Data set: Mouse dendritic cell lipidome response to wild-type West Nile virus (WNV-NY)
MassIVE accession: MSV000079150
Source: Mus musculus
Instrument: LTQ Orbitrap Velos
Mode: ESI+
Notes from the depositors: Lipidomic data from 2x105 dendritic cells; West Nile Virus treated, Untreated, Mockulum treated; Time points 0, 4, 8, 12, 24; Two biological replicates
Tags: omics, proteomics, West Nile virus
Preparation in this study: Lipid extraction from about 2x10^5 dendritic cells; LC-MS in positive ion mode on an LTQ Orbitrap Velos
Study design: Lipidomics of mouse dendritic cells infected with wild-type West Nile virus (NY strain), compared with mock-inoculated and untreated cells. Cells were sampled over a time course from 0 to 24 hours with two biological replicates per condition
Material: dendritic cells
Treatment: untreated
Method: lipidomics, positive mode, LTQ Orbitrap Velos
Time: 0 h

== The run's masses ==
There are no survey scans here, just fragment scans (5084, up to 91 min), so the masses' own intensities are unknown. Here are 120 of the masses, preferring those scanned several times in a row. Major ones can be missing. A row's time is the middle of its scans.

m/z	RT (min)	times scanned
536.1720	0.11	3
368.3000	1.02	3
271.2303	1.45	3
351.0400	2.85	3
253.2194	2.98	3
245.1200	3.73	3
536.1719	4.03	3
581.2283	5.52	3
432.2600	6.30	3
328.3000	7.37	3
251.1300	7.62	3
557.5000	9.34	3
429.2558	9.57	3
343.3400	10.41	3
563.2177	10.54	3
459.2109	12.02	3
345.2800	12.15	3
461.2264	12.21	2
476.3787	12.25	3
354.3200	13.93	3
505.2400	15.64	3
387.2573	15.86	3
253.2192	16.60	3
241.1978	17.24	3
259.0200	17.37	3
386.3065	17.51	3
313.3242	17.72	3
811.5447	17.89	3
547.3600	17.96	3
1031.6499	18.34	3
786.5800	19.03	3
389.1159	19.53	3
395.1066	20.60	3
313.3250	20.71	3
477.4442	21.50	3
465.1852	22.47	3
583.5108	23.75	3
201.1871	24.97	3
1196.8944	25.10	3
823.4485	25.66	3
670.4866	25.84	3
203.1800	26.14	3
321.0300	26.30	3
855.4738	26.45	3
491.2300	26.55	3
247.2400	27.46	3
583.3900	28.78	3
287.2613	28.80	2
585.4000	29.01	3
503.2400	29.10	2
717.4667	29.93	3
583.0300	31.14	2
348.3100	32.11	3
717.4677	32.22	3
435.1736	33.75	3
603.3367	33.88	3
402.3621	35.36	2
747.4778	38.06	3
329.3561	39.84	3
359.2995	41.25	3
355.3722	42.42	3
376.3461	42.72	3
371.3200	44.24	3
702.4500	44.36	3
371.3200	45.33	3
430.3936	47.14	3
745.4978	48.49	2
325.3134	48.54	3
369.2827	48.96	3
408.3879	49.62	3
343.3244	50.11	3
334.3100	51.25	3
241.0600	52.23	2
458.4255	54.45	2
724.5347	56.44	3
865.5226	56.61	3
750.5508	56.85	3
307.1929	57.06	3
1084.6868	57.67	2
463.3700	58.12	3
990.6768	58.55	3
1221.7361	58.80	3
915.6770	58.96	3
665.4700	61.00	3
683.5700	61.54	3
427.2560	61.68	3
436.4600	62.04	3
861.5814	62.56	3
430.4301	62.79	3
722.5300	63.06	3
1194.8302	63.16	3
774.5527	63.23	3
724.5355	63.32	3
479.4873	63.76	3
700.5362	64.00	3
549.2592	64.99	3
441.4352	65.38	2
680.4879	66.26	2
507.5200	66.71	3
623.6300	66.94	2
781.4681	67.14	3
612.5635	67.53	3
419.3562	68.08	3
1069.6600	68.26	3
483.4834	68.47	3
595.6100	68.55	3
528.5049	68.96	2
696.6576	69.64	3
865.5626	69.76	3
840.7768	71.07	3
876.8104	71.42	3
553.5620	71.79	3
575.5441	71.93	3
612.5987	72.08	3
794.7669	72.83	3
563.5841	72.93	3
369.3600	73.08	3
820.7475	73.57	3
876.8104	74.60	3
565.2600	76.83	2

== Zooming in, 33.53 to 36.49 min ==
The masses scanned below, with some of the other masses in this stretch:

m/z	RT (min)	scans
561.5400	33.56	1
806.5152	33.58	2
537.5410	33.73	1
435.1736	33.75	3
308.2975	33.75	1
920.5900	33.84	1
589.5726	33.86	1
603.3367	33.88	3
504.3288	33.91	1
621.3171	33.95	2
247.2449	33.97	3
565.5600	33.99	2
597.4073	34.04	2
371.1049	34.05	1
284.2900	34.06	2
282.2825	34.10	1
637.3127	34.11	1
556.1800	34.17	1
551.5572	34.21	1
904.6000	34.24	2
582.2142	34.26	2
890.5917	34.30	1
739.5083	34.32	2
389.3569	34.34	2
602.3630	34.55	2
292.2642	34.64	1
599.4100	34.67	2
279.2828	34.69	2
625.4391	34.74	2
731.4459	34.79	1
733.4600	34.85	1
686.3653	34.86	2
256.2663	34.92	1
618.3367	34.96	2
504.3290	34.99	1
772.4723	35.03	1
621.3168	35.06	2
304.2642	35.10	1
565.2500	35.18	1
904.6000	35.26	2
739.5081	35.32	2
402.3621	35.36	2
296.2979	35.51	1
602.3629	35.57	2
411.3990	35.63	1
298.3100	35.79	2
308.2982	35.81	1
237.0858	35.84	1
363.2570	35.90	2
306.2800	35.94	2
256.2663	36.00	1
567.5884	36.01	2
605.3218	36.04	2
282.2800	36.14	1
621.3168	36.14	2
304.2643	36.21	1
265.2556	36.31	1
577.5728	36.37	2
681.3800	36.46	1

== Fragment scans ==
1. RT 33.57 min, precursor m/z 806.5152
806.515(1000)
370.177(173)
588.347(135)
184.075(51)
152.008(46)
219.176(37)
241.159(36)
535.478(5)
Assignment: [M+Na]+ of C48H69N3O6; a weak lead is CC(C)Cc1cc(Cn2c(=O)n(Cc3cc(CC(C)C)c(O)c(C(C)(C)C)c3)c(=O)n(Cc3cc(CC(C)C)c(O)c(C(C)(C)C)c3)c2=O)cc(C(C)(C)C)c1O or something close to it. Estimated probability 0.51. Likely class: Benzene and substituted derivatives.
Assigned peaks: m/z 152.008 C3H3N3NaO3+; m/z 806.515 C48H69N3NaO6+ (precursor)

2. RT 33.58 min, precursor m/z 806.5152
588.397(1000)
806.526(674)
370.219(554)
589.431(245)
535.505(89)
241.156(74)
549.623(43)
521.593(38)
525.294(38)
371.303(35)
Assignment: C48H69N3NaO6+; most likely C48H69N3O6 as [M+Na]+. No structure assigned. Estimated probability 0.75. Likely class: Benzene and substituted derivatives. This scan alone may not settle the call.

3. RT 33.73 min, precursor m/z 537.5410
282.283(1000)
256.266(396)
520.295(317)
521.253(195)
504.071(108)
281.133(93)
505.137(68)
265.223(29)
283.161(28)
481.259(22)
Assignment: Ion formula probably C34H69N2O2+. Estimated probability 0.61.
Assigned peaks: m/z 256.266 C16H34NO+; m/z 282.283 C18H36NO+
Chance of each structure for C34H68N2O2 [M+H]+: N-[2-(hexadecanoylamino)ethyl]hexadecanamide, CCCCCCCCCCCCCCCC(=O)NCCNC(=O)CCCCCCCCCCCCCCC 25%; not listed 75%

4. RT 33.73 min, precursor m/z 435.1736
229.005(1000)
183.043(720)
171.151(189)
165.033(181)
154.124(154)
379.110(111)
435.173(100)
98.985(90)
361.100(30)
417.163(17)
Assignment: C19H33O7P2+; most likely C19H32O7P2 as [M+H]+. No structure assigned. Estimated probability 0.80.
Assigned peaks: m/z 98.985 H4O4P+; m/z 165.033 C5H10O4P+; m/z 229.005 C5H11O6P2+; m/z 379.110 C15H25O7P2+ (C4H8 lost); m/z 435.173 C19H33O7P2+ (precursor)
Chance of each structure for C19H32O7P2 [M+H]+: CC(C)(C)c1ccc(OP2OCC(CO)(COP(O)O)CO2)c(C(C)(C)C)c1 (in silico) 18%; not listed 82%

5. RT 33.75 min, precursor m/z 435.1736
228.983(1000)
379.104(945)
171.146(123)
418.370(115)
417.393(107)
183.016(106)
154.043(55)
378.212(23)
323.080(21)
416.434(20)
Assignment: Ion formula probably C19H33O7P2+. This scan alone may not settle the call.

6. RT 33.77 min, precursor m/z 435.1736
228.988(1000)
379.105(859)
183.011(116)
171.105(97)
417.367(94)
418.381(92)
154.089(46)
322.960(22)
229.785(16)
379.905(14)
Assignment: Ion formula probably C19H33O7P2+. This scan alone may not settle the call.

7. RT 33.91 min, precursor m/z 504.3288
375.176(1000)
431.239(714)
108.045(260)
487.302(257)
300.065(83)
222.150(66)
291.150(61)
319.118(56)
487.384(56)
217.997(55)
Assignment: Ion formula probably C29H47NO4P+. Estimated probability 0.59.
Assigned peaks: m/z 375.176 C21H28O4P+; m/z 431.239 C25H36O4P+ (C4H11N lost); m/z 487.302 C29H44O4P+ (NH3 lost)

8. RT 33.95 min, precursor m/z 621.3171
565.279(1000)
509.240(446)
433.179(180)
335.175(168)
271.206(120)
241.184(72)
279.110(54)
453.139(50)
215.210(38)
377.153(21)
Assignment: Composition C33H51O7P2+; not identified further. This scan alone may not settle the call.

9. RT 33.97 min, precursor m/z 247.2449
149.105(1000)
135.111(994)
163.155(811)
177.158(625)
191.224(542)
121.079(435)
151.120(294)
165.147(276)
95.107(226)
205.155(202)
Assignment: Composition C18H31+; not identified further. This scan alone may not settle the call. Much of the strong signal is not assigned to this ion.

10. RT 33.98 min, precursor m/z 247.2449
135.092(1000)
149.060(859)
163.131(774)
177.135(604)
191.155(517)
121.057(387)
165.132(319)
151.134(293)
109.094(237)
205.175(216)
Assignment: Composition C18H31+; not identified further. This scan alone may not settle the call. Much of the strong signal is not assigned to this ion.

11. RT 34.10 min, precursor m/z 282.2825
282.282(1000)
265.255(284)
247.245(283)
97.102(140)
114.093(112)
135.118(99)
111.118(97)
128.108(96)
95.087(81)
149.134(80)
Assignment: A weak lead: FA 18:1 amide, C18H35NO, [M+H]+. Estimated probability 0.53.
Assigned peaks: m/z 95.087 C7H11+; m/z 97.102 C7H13+; m/z 111.118 C8H15+; m/z 114.093 C6H12NO+; m/z 128.108 C7H14NO+; m/z 135.118 C10H15+; m/z 149.134 C11H17+; m/z 247.245 C18H31+ (H2O + NH3 lost); m/z 265.255 C18H33O+ (NH3 lost); m/z 282.282 C18H36NO+ (precursor)

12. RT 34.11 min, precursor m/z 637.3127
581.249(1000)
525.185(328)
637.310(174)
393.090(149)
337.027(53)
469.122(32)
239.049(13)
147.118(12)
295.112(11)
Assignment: Precursor loses C4H8 to 581.249. Tentative formulas, best first: C29H49O15+, score 0.44.

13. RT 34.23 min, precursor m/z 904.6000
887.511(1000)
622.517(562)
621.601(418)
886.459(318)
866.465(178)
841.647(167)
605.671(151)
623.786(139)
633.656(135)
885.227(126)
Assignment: Ion formula probably C47H87NO13P+. Much of the strong signal is not assigned to this ion.

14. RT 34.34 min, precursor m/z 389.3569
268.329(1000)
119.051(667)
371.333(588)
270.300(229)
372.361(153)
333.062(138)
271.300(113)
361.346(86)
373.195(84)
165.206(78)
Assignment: Composition C25H45N2O+; not identified further. This scan alone may not settle the call.

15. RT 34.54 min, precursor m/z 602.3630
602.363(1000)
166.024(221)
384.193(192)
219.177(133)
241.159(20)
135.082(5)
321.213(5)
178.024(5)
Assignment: [M+Na]+ of C34H49N3O5; a weak lead is Cn1c(=O)n(Cc2cc(C(C)(C)C)c(O)c(C(C)(C)C)c2)c(=O)n(Cc2cc(C(C)(C)C)c(O)c(C(C)(C)C)c2)c1=O or something close to it. Estimated probability 0.52. Likely class: Benzene and substituted derivatives.
Assigned peaks: m/z 166.024 C4H5N3NaO3+; m/z 602.363 C34H49N3NaO5+ (precursor)
Chance of each structure for C34H49N3O5 [M+Na]+: Cn1c(=O)n(Cc2cc(C(C)(C)C)c(O)c(C(C)(C)C)c2)c(=O)n(Cc2cc(C(C)(C)C)c(O)c(C(C)(C)C)c2)c1=O 46%; not listed 54%

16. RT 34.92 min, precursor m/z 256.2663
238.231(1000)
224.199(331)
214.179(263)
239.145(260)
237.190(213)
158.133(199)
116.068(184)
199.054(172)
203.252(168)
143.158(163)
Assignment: Ion formula probably C16H34NO+. This scan alone may not settle the call. Much of the strong signal is not assigned to this ion.

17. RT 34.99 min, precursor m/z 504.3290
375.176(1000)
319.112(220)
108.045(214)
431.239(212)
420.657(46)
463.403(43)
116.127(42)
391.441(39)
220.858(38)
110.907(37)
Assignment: Ion formula probably C29H47NO4P+. Estimated probability 0.80.
Assigned peaks: m/z 319.112 C17H20O4P+; m/z 375.176 C21H28O4P+; m/z 431.239 C25H36O4P+ (C4H11N lost)

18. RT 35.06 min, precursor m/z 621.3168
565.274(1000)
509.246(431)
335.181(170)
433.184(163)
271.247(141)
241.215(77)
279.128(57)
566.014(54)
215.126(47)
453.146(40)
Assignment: Composition C33H51O7P2+; not identified further. This scan alone may not settle the call. Much of the strong signal is not assigned to this ion.

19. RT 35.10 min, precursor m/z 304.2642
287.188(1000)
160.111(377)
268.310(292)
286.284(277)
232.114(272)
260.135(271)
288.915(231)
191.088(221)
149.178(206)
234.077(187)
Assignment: Composition C18H35NNaO+; not identified further. This ion alone may not settle the call.

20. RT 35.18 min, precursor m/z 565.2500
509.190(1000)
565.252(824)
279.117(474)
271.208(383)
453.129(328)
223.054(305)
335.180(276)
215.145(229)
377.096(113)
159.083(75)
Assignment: Ion formula probably C29H43O7P2+. Estimated probability 0.58.
Assigned peaks: m/z 159.083 C11H11O+; m/z 215.145 C15H19O+; m/z 271.208 C19H27O+; m/z 377.096 C15H23O7P2+; m/z 453.129 C21H27O7P2+; m/z 509.190 C25H35O7P2+ (C4H8 lost); m/z 565.252 C29H43O7P2+ (precursor)

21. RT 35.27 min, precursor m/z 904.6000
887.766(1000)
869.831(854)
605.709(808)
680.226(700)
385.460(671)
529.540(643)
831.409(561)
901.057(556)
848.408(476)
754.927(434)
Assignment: Ion formula probably C47H87NO13P+. Much of the strong signal is not assigned to this ion.

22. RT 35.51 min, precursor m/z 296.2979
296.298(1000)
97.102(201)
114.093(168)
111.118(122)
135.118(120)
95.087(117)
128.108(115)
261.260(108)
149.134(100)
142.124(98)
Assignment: Probably FA 19:1 amide, C19H37NO, as [M+H]+. Estimated probability 0.78.
Assigned peaks: m/z 95.087 C7H11+; m/z 97.102 C7H13+; m/z 111.118 C8H15+; m/z 114.093 C6H12NO+; m/z 128.108 C7H14NO+; m/z 135.118 C10H15+; m/z 142.124 C8H16NO+; m/z 149.134 C11H17+; m/z 261.260 C19H33+ (H2O + NH3 lost); m/z 296.298 C19H38NO+ (precursor)

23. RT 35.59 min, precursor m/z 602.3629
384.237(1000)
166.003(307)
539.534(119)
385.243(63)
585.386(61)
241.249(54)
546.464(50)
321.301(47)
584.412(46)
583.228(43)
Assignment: [M+Na]+ of C34H49N3O5, probably Cn1c(=O)n(Cc2cc(C(C)(C)C)c(O)c(C(C)(C)C)c2)c(=O)n(Cc2cc(C(C)(C)C)c(O)c(C(C)(C)C)c2)c1=O. Estimated probability 0.73. Likely class: Benzene and substituted derivatives. This scan alone may not settle the call.
Chance of each structure for C34H49N3O5 [M+Na]+: Cn1c(=O)n(Cc2cc(C(C)(C)C)c(O)c(C(C)(C)C)c2)c(=O)n(Cc2cc(C(C)(C)C)c(O)c(C(C)(C)C)c2)c1=O 73%; not listed 27%

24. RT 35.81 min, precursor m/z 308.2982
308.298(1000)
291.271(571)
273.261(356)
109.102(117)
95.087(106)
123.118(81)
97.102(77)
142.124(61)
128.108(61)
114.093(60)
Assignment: Probably FA 20:2 amide, C20H37NO, as [M+H]+. Estimated probability 0.88.
Assigned peaks: m/z 95.087 C7H11+; m/z 97.102 C7H13+; m/z 109.102 C8H13+; m/z 114.093 C6H12NO+; m/z 123.118 C9H15+; m/z 128.108 C7H14NO+; m/z 142.124 C8H16NO+; m/z 273.261 C20H33+ (H2O + NH3 lost); m/z 291.271 C20H35O+ (NH3 lost); m/z 308.298 C20H38NO+ (precursor)

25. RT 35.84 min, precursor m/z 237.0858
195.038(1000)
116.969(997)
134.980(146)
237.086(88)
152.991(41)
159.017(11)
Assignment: Probably not a sample metabolite as such: calcium adduct ion, CaC8H21O3S+. Estimated probability 0.93.

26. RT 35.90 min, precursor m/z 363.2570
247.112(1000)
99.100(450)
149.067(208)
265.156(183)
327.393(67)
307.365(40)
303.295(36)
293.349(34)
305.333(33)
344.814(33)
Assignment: Composition C22H35O4+; not identified further. This scan alone may not settle the call. Much of the strong signal is not assigned to this ion.

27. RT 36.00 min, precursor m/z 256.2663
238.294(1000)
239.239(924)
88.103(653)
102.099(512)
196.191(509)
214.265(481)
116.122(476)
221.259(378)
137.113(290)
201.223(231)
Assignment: Precursor loses NH3 to 239.239.

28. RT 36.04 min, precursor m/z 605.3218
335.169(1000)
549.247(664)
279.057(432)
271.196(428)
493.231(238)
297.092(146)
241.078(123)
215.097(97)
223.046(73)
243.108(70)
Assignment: [M+H]+ of C33H50O6P2, probably Bis (2,4-di-tert-butylphenyl) pentaerythritol diphosphite, CC(C)(C)c1ccc(OP2OCC3(CO2)COP(Oc2ccc(C(C)(C)C)cc2C(C)(C)C)OC3)c(C(C)(C)C)c1. Estimated probability 0.73. Likely class: Benzene and substituted derivatives. This scan alone may not settle the call.
Assigned peaks: m/z 215.097 C7H21O3P2+; m/z 493.231 C26H39O5P2+
Chance of each structure for C33H50O6P2 [M+H]+: Bis (2,4-di-tert-butylphenyl) pentaerythritol diphosphite, CC(C)(C)c1ccc(OP2OCC3(CO2)COP(Oc2ccc(C(C)(C)C)cc2C(C)(C)C)OC3)c(C(C)(C)C)c1 73%; not listed 27%

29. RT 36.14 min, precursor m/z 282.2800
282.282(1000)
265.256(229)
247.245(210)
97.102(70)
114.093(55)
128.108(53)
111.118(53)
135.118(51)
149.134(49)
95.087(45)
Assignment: A weak lead: FA 18:1 amide, C18H35NO, [M+H]+. Estimated probability 0.53.
Assigned peaks: m/z 95.087 C7H11+; m/z 97.102 C7H13+; m/z 111.118 C8H15+; m/z 114.093 C6H12NO+; m/z 128.108 C7H14NO+; m/z 135.118 C10H15+; m/z 149.134 C11H17+; m/z 247.245 C18H31+ (H2O + NH3 lost); m/z 265.256 C18H33O+ (NH3 lost); m/z 282.282 C18H36NO+ (precursor)

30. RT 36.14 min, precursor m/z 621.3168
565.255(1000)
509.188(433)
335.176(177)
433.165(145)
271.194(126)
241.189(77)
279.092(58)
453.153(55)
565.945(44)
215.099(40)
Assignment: C33H51O7P2+; most likely C33H50O7P2 as [M+H]+. No structure assigned. Estimated probability 0.89. Likely class: Benzene and substituted derivatives. This scan alone may not settle the call.
Assigned peaks: m/z 271.194 C15H27O4+; m/z 335.176 C12H33O6P2+; m/z 509.188 C25H35O7P2+; m/z 565.255 C29H43O7P2+ (C4H8 lost)
Chance of each structure for C33H50O7P2 [M+H]+: CC(C)(C)c1ccc(OP2OCC3(CO2)COP(=O)(Oc2ccc(C(C)(C)C)cc2C(C)(C)C)OC3)c(C(C)(C)C)c1 29%; CC(C)(C)c1ccc(OP2(=O)OCC3(CO2)COP(=O)(c2ccc(C(C)(C)C)cc2C(C)(C)C)OC3)c(C(C)(C)C)c1 (in silico) 3%; not listed 68%

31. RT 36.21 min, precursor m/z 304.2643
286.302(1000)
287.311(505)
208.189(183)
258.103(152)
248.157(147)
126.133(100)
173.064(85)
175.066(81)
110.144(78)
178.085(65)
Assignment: Composition C18H35NNaO+; not identified further. This ion alone may not settle the call. Much of the strong signal is not assigned to this ion.

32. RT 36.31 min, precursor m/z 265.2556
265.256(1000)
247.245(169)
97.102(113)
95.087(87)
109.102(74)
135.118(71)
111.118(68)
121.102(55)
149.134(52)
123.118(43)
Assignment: Composition C18H33O+; not identified further. Estimated probability 1.00. Likely class: Fatty Acyls.
Assigned peaks: m/z 95.087 C7H11+; m/z 97.102 C7H13+; m/z 109.102 C8H13+; m/z 111.118 C8H15+; m/z 121.102 C9H13+; m/z 123.118 C9H15+; m/z 135.118 C10H15+; m/z 149.134 C11H17+; m/z 247.245 C18H31+ (H2O lost); m/z 265.256 C18H33O+ (precursor)

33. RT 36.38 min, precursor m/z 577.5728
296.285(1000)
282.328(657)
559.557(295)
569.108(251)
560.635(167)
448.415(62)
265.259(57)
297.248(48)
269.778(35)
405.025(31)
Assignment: Tentative formulas, best first: C37H73N2O2+, score 0.16.

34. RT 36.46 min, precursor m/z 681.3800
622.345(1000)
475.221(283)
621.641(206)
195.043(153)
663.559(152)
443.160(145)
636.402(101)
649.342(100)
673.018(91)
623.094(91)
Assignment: No annotation.

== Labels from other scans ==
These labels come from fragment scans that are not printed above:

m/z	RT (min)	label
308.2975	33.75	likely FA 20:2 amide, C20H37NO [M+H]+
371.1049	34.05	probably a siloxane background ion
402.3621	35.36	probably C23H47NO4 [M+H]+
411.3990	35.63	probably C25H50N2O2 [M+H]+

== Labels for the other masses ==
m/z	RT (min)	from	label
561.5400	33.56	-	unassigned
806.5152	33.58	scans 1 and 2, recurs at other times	tentatively CC(C)Cc1cc(Cn2c(=O)n(Cc3cc(CC(C)C)c(O)c(C(C)(C)C)c3)c(=O)n(Cc3cc(CC(C)C)c(O)c(C(C)(C)C)c3)c2=O)cc(C(C)(C)C)c1O or an isomer, C48H69N3O6 [M+Na]+, usually a lab contaminant (perhaps background, or a peak's tail)
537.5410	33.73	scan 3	tentatively C34H69N2O2+
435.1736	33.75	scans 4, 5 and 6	probably C19H32O7P2 [M+H]+
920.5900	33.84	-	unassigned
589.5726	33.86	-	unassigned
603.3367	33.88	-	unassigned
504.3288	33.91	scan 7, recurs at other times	tentatively C29H47NO4P+ (perhaps background, or a peak's tail)
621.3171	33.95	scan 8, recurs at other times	probably C33H51O7P2+ (perhaps background, or a peak's tail)
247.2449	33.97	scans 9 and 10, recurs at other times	probably C18H31+ (the spectrum may be mixed) (perhaps background, or a peak's tail)
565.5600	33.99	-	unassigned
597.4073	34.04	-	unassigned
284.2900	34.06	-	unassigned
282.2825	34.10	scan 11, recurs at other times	tentatively FA 18:1 amide, C18H35NO [M+H]+, usually a lab contaminant (perhaps background, or a peak's tail)
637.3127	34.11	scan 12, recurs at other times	unassigned (perhaps background, or a peak's tail)
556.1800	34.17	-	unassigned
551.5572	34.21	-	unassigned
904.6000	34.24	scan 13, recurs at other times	tentatively C47H87NO13P+ (the spectrum may be mixed) (perhaps background, or a peak's tail)
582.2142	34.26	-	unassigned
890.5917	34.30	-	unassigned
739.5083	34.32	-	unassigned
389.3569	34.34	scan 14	probably C25H45N2O+
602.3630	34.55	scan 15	tentatively Cn1c(=O)n(Cc2cc(C(C)(C)C)c(O)c(C(C)(C)C)c2)c(=O)n(Cc2cc(C(C)(C)C)c(O)c(C(C)(C)C)c2)c1=O or an isomer, C34H49N3O5 [M+Na]+, usually a lab contaminant
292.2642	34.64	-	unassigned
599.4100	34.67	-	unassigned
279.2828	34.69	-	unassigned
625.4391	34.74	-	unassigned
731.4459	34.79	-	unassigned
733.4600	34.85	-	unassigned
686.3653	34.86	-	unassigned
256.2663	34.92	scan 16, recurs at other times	tentatively C16H34NO+ (the spectrum may be mixed) (perhaps background, or a peak's tail)
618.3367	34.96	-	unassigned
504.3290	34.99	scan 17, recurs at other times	tentatively C29H47NO4P+ (perhaps background, or a peak's tail)
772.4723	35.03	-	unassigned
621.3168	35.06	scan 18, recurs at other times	probably C33H51O7P2+ (the spectrum may be mixed) (perhaps background, or a peak's tail)
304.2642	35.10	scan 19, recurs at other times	probably C18H35NNaO+ (perhaps background, or a peak's tail)
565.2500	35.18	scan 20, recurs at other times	tentatively C29H43O7P2+ (perhaps background, or a peak's tail)
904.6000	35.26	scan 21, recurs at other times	tentatively C47H87NO13P+ (the spectrum may be mixed) (perhaps background, or a peak's tail)
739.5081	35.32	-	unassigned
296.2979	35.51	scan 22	likely FA 19:1 amide, C19H37NO [M+H]+, usually a lab contaminant
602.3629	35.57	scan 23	likely Cn1c(=O)n(Cc2cc(C(C)(C)C)c(O)c(C(C)(C)C)c2)c(=O)n(Cc2cc(C(C)(C)C)c(O)c(C(C)(C)C)c2)c1=O, C34H49N3O5 [M+Na]+, usually a lab contaminant
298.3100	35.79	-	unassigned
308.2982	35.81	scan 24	likely FA 20:2 amide, C20H37NO [M+H]+
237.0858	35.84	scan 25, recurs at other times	probably a calcium adduct ion (perhaps background, or a peak's tail)
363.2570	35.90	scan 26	probably C22H35O4+ (the spectrum may be mixed)
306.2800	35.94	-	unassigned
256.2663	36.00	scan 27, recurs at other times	unassigned (perhaps background, or a peak's tail)
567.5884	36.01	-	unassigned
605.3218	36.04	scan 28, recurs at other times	likely Bis (2,4-di-tert-butylphenyl) pentaerythritol diphosphite, C33H50O6P2 [M+H]+, usually a lab contaminant (perhaps background, or a peak's tail)
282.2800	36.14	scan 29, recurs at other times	tentatively FA 18:1 amide, C18H35NO [M+H]+, usually a lab contaminant (perhaps background, or a peak's tail)
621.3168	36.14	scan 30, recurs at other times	probably C33H50O7P2 [M+H]+ (perhaps background, or a peak's tail)
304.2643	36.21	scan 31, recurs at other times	probably C18H35NNaO+ (the spectrum may be mixed) (perhaps background, or a peak's tail)
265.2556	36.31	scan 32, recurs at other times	C18H33O+ (perhaps background, or a peak's tail)
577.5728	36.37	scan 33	unassigned
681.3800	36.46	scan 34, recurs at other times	unassigned (perhaps background, or a peak's tail)